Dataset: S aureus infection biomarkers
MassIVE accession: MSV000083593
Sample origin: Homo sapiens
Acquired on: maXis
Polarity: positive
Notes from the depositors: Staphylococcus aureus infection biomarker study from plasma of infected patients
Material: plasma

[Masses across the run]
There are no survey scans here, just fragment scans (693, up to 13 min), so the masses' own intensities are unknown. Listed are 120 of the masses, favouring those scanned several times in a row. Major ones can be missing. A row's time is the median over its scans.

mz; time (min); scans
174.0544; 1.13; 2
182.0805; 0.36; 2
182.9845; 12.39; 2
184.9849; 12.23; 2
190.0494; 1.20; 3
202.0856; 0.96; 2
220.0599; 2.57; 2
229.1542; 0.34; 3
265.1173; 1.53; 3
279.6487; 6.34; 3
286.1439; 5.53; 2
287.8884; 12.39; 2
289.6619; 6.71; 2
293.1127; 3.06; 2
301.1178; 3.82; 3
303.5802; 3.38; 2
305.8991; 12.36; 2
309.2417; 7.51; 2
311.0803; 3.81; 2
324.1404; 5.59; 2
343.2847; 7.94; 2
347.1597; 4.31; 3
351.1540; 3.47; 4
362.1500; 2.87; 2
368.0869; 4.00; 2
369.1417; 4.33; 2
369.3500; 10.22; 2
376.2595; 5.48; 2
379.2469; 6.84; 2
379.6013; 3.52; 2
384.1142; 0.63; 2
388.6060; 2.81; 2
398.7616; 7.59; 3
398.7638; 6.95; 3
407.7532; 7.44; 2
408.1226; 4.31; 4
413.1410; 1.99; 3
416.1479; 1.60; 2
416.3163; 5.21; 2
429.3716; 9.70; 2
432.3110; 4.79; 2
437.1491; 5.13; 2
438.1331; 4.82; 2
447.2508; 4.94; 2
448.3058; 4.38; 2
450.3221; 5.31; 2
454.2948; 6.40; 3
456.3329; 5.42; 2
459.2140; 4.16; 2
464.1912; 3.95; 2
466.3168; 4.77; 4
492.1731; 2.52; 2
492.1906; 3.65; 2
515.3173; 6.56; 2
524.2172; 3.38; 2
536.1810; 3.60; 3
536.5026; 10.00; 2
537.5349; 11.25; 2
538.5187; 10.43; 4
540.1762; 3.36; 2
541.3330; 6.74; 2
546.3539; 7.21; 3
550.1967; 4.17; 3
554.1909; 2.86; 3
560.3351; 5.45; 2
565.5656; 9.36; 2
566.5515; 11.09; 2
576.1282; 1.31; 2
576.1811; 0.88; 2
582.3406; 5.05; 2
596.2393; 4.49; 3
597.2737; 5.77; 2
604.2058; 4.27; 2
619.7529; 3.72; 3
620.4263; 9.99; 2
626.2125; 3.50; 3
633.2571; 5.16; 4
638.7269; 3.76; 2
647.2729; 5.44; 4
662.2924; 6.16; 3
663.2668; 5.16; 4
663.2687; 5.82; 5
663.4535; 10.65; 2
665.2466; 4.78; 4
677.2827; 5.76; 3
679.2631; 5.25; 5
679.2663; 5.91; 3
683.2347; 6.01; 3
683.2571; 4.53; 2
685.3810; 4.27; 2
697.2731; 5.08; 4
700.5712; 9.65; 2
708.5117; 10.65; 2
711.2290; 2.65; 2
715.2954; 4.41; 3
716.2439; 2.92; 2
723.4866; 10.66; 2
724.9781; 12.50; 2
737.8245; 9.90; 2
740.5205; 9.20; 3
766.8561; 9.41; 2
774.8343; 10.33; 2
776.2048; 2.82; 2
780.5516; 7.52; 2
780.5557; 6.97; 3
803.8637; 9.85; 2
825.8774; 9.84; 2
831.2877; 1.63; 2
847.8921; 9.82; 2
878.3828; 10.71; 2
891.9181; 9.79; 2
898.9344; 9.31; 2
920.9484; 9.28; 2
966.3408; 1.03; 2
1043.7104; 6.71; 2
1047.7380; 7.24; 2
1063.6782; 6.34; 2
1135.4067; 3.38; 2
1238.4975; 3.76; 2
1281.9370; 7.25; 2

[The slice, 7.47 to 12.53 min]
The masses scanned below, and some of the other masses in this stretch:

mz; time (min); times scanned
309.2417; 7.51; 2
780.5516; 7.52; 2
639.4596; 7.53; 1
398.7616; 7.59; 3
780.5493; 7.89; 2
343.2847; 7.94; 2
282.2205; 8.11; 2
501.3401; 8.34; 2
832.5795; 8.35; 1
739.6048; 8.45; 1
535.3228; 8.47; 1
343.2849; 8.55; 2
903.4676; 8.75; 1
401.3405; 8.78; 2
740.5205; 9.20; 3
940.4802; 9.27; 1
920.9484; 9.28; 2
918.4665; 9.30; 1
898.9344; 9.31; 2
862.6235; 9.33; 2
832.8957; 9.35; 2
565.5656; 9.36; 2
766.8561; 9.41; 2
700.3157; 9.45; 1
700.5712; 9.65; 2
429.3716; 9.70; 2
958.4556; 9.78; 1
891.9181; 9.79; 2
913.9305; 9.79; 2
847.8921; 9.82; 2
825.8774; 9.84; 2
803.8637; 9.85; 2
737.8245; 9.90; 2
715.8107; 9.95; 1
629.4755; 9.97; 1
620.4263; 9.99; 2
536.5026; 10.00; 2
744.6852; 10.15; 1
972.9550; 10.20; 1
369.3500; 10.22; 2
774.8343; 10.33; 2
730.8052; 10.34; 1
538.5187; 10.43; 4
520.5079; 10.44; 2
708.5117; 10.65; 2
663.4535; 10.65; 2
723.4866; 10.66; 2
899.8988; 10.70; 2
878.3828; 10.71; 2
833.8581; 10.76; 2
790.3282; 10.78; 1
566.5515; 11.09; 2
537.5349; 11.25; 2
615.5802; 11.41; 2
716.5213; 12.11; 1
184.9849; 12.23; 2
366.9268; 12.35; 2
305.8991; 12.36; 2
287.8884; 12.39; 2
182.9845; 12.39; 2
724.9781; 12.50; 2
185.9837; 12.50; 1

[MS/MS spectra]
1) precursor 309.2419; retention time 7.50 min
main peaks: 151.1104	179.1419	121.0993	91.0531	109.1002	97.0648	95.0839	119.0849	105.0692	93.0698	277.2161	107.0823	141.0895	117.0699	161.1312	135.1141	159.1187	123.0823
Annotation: Composition C19H33O3+; not identified further. (p = 1.00).
Annotated peaks: 91.0531 C7H7+ | 93.0698 C7H9+ | 95.0839 C7H11+ | 97.0648 C6H9O+ | 105.0692 C8H9+ | 109.1002 C8H13+ | 117.0699 C9H9+ | 119.0849 C9H11+ | 121.0993 C9H13+ | 141.0895 C8H13O2+ | 151.1104 C10H15O+ | 161.1312 C12H17+ | 179.1419 C12H19O+ | 277.2161 C18H29O2+

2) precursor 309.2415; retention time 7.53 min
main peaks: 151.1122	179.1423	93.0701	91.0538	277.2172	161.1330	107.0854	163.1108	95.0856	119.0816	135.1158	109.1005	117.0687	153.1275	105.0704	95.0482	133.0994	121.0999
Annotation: Composition C19H33O3+; not identified further. A better scan would help confirm this. (p = 0.98).
Annotated peaks: 91.0538 C7H7+ | 93.0701 C7H9+ | 95.0482 C6H7O+ | 95.0856 C7H11+ | 105.0704 C8H9+ | 107.0854 C8H11+ | 109.1005 C8H13+ | 117.0687 C9H9+ | 121.0999 C9H13+ | 133.0994 C10H13+ | 135.1158 C10H15+ | 151.1122 C10H15O+ | 153.1275 C10H17O+ | 161.1330 C12H17+ | 163.1108 C11H15O+ | 179.1423 C12H19O+ | 277.2172 C18H29O2+

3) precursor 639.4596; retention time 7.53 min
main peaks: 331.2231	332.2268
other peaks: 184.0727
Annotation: Tentative composition C38H64NaO6+. (p = 0.84)

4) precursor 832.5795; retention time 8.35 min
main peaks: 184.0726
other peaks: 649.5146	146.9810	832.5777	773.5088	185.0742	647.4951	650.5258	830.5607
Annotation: Tentative composition C46H84NNaO8P+. (p = 0.61). Class: Glycerophospholipids.
Annotated peaks: 146.9810 C2H5NaO4P+ | 773.5088 C43H75NaO8P+ | 832.5777 C46H84NNaO8P+ precursor

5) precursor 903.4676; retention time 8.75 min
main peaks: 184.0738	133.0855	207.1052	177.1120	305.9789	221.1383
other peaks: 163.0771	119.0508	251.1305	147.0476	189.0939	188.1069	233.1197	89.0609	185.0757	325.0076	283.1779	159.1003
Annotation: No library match. No confident formula. By mass alone: 89.0609 C4H9O2+.

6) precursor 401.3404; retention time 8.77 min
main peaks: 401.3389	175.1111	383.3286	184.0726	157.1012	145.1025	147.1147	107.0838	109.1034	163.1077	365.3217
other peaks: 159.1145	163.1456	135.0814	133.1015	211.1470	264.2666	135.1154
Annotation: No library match. No confident formula. Neutral losses: H2O to 383.3286, 2 H2O to 365.3217. By mass alone: 133.1015 C10H13+.

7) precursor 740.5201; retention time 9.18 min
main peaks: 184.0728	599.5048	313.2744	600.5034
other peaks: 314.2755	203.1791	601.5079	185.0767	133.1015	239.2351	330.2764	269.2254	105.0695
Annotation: Composition C41H75NO8P+; not identified further. (p = 1.00). Class: Glycerophospholipids.
Annotated peaks: 133.1015 C10H13+ | 203.1791 C15H23+ | 239.2351 C16H31O+ | 313.2744 C19H37O3+ | 599.5048 C39H67O4+

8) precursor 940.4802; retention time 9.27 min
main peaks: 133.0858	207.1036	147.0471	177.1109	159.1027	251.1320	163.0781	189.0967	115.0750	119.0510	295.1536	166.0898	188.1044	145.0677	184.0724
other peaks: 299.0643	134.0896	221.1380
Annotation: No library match. No confident formula.

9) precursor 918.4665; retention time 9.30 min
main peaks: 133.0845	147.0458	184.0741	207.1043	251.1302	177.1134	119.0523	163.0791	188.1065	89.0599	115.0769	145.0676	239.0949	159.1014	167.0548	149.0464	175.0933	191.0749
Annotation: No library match. No confident formula. By mass alone: 115.0769 C6H11O2+, 89.0599 C4H9O2+. Often a marker: 89.0599 (polyethylene glycol unit); isomers are possible.

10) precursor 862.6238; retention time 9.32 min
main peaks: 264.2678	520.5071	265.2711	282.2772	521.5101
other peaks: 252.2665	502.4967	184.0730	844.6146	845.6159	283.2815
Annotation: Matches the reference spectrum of Hex2Cer 18:1;O2/16:0: C46H87NO13, ion [M+H]+. Double-bond positions are not determined. Belongs to dihexosylceramide.
Annotated peaks: 252.2665 C17H34N+ | 264.2678 C18H34N+ | 282.2772 C18H36NO+ | 502.4967 C34H64NO+ | 520.5071 C34H66NO2+ | 844.6146 C46H86NO12+

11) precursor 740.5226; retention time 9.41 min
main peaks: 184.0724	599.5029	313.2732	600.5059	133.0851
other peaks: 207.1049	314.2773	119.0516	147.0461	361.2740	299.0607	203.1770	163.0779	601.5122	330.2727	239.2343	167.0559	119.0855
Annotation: Composition C41H75NO8P+; not identified further. (p = 1.00).
Annotated peaks: 119.0855 C9H11+ | 203.1770 C15H23+ | 239.2343 C16H31O+ | 313.2732 C19H37O3+ | 361.2740 C23H37O3+ | 599.5029 C39H67O4+

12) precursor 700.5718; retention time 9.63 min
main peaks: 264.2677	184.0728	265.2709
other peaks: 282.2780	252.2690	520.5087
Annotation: Fragments are those of a hexosylceramide. Mass fits HexCer 18:1;O2/16:0, C40H77NO8, as [M+H]+.
Annotated peaks: 252.2690 C17H34N+ | 264.2677 C18H34N+ | 282.2780 C18H36NO+ | 520.5087 C34H66NO2+

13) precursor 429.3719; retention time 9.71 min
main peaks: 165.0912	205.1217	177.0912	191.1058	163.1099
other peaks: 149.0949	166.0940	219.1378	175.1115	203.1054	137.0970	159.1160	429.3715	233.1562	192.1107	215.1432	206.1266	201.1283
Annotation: Composition C29H49O2+; not identified further. (p = 0.98). Class: Prenol lipids.
Possible structures for C29H48O2 [M+H]+ (probability): Cc1c(C)c2c(c(C)c1O)CCC(C)(C=CCC(C)CCCC(C)CCCC(C)C)O2 0.26 | other 0.74
Annotated peaks: 137.0970 C9H13O+ | 149.0949 C10H13O+ | 159.1160 C12H15+ | 163.1099 C11H15O+ | 165.0912 C10H13O2+ | 175.1115 C12H15O+ | 177.0912 C11H13O2+ | 191.1058 C12H15O2+ | 201.1283 C14H17O+ | 203.1054 C13H15O2+ | 205.1217 C13H17O2+ | 215.1432 C15H19O+ | 219.1378 C14H19O2+ | 429.3715 C29H49O2+ precursor

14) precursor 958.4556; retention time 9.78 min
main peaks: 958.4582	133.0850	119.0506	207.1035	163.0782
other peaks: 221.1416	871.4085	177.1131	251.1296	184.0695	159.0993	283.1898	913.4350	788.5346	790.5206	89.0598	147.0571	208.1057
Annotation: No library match. No confident formula. Neutral losses: CH3NO to 913.4350. By mass alone: 89.0598 C4H9O2+. Often a marker: 89.0598 (polyethylene glycol unit); isomers are possible.

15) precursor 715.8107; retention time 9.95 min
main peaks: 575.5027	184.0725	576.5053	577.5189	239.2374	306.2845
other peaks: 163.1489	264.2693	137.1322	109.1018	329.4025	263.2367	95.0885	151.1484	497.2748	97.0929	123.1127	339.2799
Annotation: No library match. No confident formula. By mass alone: 163.1489 C12H19+, 151.1484 C11H19+, 109.1018 C8H13+.

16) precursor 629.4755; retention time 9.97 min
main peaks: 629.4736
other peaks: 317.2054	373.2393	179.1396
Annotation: Tentative composition C37H66NaO6+.
Annotated peaks: 179.1396 C10H20NaO+ | 317.2054 C18H30NaO3+ | 629.4736 C37H66NaO6+ precursor

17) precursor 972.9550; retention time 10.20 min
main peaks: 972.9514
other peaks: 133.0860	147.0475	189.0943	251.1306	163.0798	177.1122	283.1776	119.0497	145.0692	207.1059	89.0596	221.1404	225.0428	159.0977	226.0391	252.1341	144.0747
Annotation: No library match. No confident formula. By mass alone: 144.0747 C5H10N3O2+, 89.0596 C4H9O2+. Often a marker: 89.0596 (polyethylene glycol unit); isomers are possible.

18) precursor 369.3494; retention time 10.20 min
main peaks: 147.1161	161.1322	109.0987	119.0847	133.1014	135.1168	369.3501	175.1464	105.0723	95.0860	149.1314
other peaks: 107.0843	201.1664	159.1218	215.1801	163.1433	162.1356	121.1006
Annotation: Composition C27H45+; not identified further. (p = 1.00). Class: Steroids and steroid derivatives.
Annotated peaks: 95.0860 C7H11+ | 107.0843 C8H11+ | 119.0847 C9H11+ | 121.1006 C9H13+ | 133.1014 C10H13+ | 135.1168 C10H15+ | 147.1161 C11H15+ | 149.1314 C11H17+ | 161.1322 C12H17+ | 175.1464 C13H19+ | 215.1801 C16H23+ | 369.3501 C27H45+ precursor

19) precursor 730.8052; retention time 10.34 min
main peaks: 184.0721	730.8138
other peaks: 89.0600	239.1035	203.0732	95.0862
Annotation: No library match. No confident formula. By mass alone: 95.0862 C7H11+, 89.0600 C4H9O2+.

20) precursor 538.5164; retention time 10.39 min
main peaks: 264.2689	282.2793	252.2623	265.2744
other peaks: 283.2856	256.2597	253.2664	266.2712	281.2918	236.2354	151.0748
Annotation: [M+H]+ of Cer 18:1;O2/16:0, C34H67NO3 (rule-based lipid annotation). Double-bond positions are not determined.
Annotated peaks: 236.2354 C16H30N+ | 264.2689 C18H34N+ | 282.2793 C18H36NO+

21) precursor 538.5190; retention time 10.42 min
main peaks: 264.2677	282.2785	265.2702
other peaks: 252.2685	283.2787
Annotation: Lipid: Cer 18:1;O2/16:0 (C34H67NO3, [M+H]+). Double-bond positions are not determined.
Annotated peaks: 252.2685 C17H34N+ | 264.2677 C18H34N+ | 282.2785 C18H36NO+

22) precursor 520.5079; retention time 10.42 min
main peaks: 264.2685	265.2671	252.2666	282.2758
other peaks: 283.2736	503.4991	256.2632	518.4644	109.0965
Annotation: Lipid: Cer 18:1;O2/16:0 (C34H67NO3, [M+H-H2O]+). Double-bond positions are not determined.
Annotated peaks: 252.2666 C17H34N+ | 264.2685 C18H34N+ | 282.2758 C18H36NO+

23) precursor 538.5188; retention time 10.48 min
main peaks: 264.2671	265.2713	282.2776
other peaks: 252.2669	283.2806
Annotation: Fragments are those of a ceramide. Mass fits Cer 18:1;O2/16:0, C34H67NO3, as [M+H]+.
Annotated peaks: 252.2669 C17H34N+ | 264.2671 C18H34N+ | 282.2776 C18H36NO+

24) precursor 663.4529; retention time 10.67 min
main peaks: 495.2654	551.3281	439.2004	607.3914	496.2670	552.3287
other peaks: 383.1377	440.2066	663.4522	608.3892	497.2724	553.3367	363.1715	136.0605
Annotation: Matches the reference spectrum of Tris(2,4-di-tert-butylphenyl)phosphate. Formula C42H63O4P, ion [M+H]+, structure CC(C)(C)c1ccc(OP(=O)(Oc2ccc(C(C)(C)C)cc2C(C)(C)C)Oc2ccc(C(C)(C)C)cc2C(C)(C)C)c(C(C)(C)C)c1. Belongs to Organic phosphoric acids and derivatives.
Annotated peaks: 383.1377 C22H24O4P+ | 439.2004 C26H32O4P+ | 495.2654 C30H40O4P+ | 551.3281 C34H48O4P+ | 607.3914 C38H56O4P+ | 663.4522 C42H64O4P+ precursor

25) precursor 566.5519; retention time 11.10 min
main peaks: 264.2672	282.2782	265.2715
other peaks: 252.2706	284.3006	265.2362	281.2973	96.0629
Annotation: Fragments are those of a ceramide. Mass fits Cer 18:1;O2/18:0, C36H71NO3, as [M+H]+.
Annotated peaks: 252.2706 C17H34N+ | 264.2672 C18H34N+ | 282.2782 C18H36NO+

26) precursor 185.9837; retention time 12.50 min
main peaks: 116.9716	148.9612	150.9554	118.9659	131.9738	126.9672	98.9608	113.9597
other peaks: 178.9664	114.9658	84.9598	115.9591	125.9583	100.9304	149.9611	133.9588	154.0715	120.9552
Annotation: Likely inorganic or metal-containing ion. (p = 0.80)

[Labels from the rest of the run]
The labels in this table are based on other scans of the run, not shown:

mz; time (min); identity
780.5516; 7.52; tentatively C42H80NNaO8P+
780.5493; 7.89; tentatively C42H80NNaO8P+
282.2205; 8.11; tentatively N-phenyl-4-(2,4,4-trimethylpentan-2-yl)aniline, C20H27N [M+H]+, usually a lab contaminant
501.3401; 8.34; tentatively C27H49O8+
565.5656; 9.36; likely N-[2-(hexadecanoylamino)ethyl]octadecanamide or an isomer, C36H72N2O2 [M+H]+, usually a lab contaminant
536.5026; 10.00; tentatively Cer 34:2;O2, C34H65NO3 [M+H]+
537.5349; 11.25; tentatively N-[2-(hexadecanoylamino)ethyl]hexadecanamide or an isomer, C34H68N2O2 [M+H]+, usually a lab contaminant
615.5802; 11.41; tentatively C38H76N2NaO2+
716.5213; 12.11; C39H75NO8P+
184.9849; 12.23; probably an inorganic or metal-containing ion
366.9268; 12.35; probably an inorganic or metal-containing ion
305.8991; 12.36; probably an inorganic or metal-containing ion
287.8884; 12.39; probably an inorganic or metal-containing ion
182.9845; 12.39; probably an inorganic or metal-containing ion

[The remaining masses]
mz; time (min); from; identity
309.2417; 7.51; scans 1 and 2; C19H33O3+
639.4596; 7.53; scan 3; tentatively C38H64NaO6+
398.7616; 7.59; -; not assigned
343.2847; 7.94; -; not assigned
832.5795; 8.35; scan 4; tentatively C46H84NNaO8P+
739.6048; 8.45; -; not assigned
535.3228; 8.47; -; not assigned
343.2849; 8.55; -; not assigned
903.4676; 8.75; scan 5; not assigned
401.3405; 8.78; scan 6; not assigned
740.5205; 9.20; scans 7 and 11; C41H75NO8P+
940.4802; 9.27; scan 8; not assigned
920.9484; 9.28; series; probably an ethoxylated polymer, one of a series with steps of C2H4O
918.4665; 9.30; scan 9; not assigned
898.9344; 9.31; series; probably an ethoxylated polymer, one of a series with steps of C2H4O
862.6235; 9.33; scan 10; putatively Hex2Cer 18:1;O2/16:0, C46H87NO13 [M+H]+
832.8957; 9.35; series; probably an ethoxylated polymer, one of a series with steps of C2H4O
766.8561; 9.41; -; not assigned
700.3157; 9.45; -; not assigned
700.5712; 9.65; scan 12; HexCer 18:1;O2/16:0, C40H77NO8 [M+H]+
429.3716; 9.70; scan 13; C29H49O2+
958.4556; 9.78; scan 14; not assigned
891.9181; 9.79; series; probably an ethoxylated polymer, one of a series with steps of C2H4O
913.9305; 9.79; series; probably an ethoxylated polymer, one of a series with steps of C2H4O
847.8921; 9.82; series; probably an ethoxylated polymer, one of a series with steps of C2H4O
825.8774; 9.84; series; probably an ethoxylated polymer, one of a series with steps of C2H4O
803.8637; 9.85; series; probably an ethoxylated polymer, one of a series with steps of C2H4O
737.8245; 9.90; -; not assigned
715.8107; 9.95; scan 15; not assigned
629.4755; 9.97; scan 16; tentatively C37H66NaO6+
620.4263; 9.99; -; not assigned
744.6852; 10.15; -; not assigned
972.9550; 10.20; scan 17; not assigned
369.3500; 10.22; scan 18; C27H45+
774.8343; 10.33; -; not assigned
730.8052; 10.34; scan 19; not assigned
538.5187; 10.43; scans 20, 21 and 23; Cer 18:1;O2/16:0, C34H67NO3 [M+H]+
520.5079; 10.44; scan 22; Cer 18:1;O2/16:0, C34H67NO3 [M+H-H2O]+
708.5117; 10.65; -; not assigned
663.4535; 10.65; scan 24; putatively Tris(2,4-di-tert-butylphenyl)phosphate, C42H63O4P [M+H]+, usually a lab contaminant
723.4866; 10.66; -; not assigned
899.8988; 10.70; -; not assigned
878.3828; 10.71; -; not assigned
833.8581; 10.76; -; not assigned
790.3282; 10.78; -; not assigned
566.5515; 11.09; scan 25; Cer 18:1;O2/18:0, C36H71NO3 [M+H]+
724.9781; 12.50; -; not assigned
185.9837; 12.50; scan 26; probably an inorganic or metal-containing ion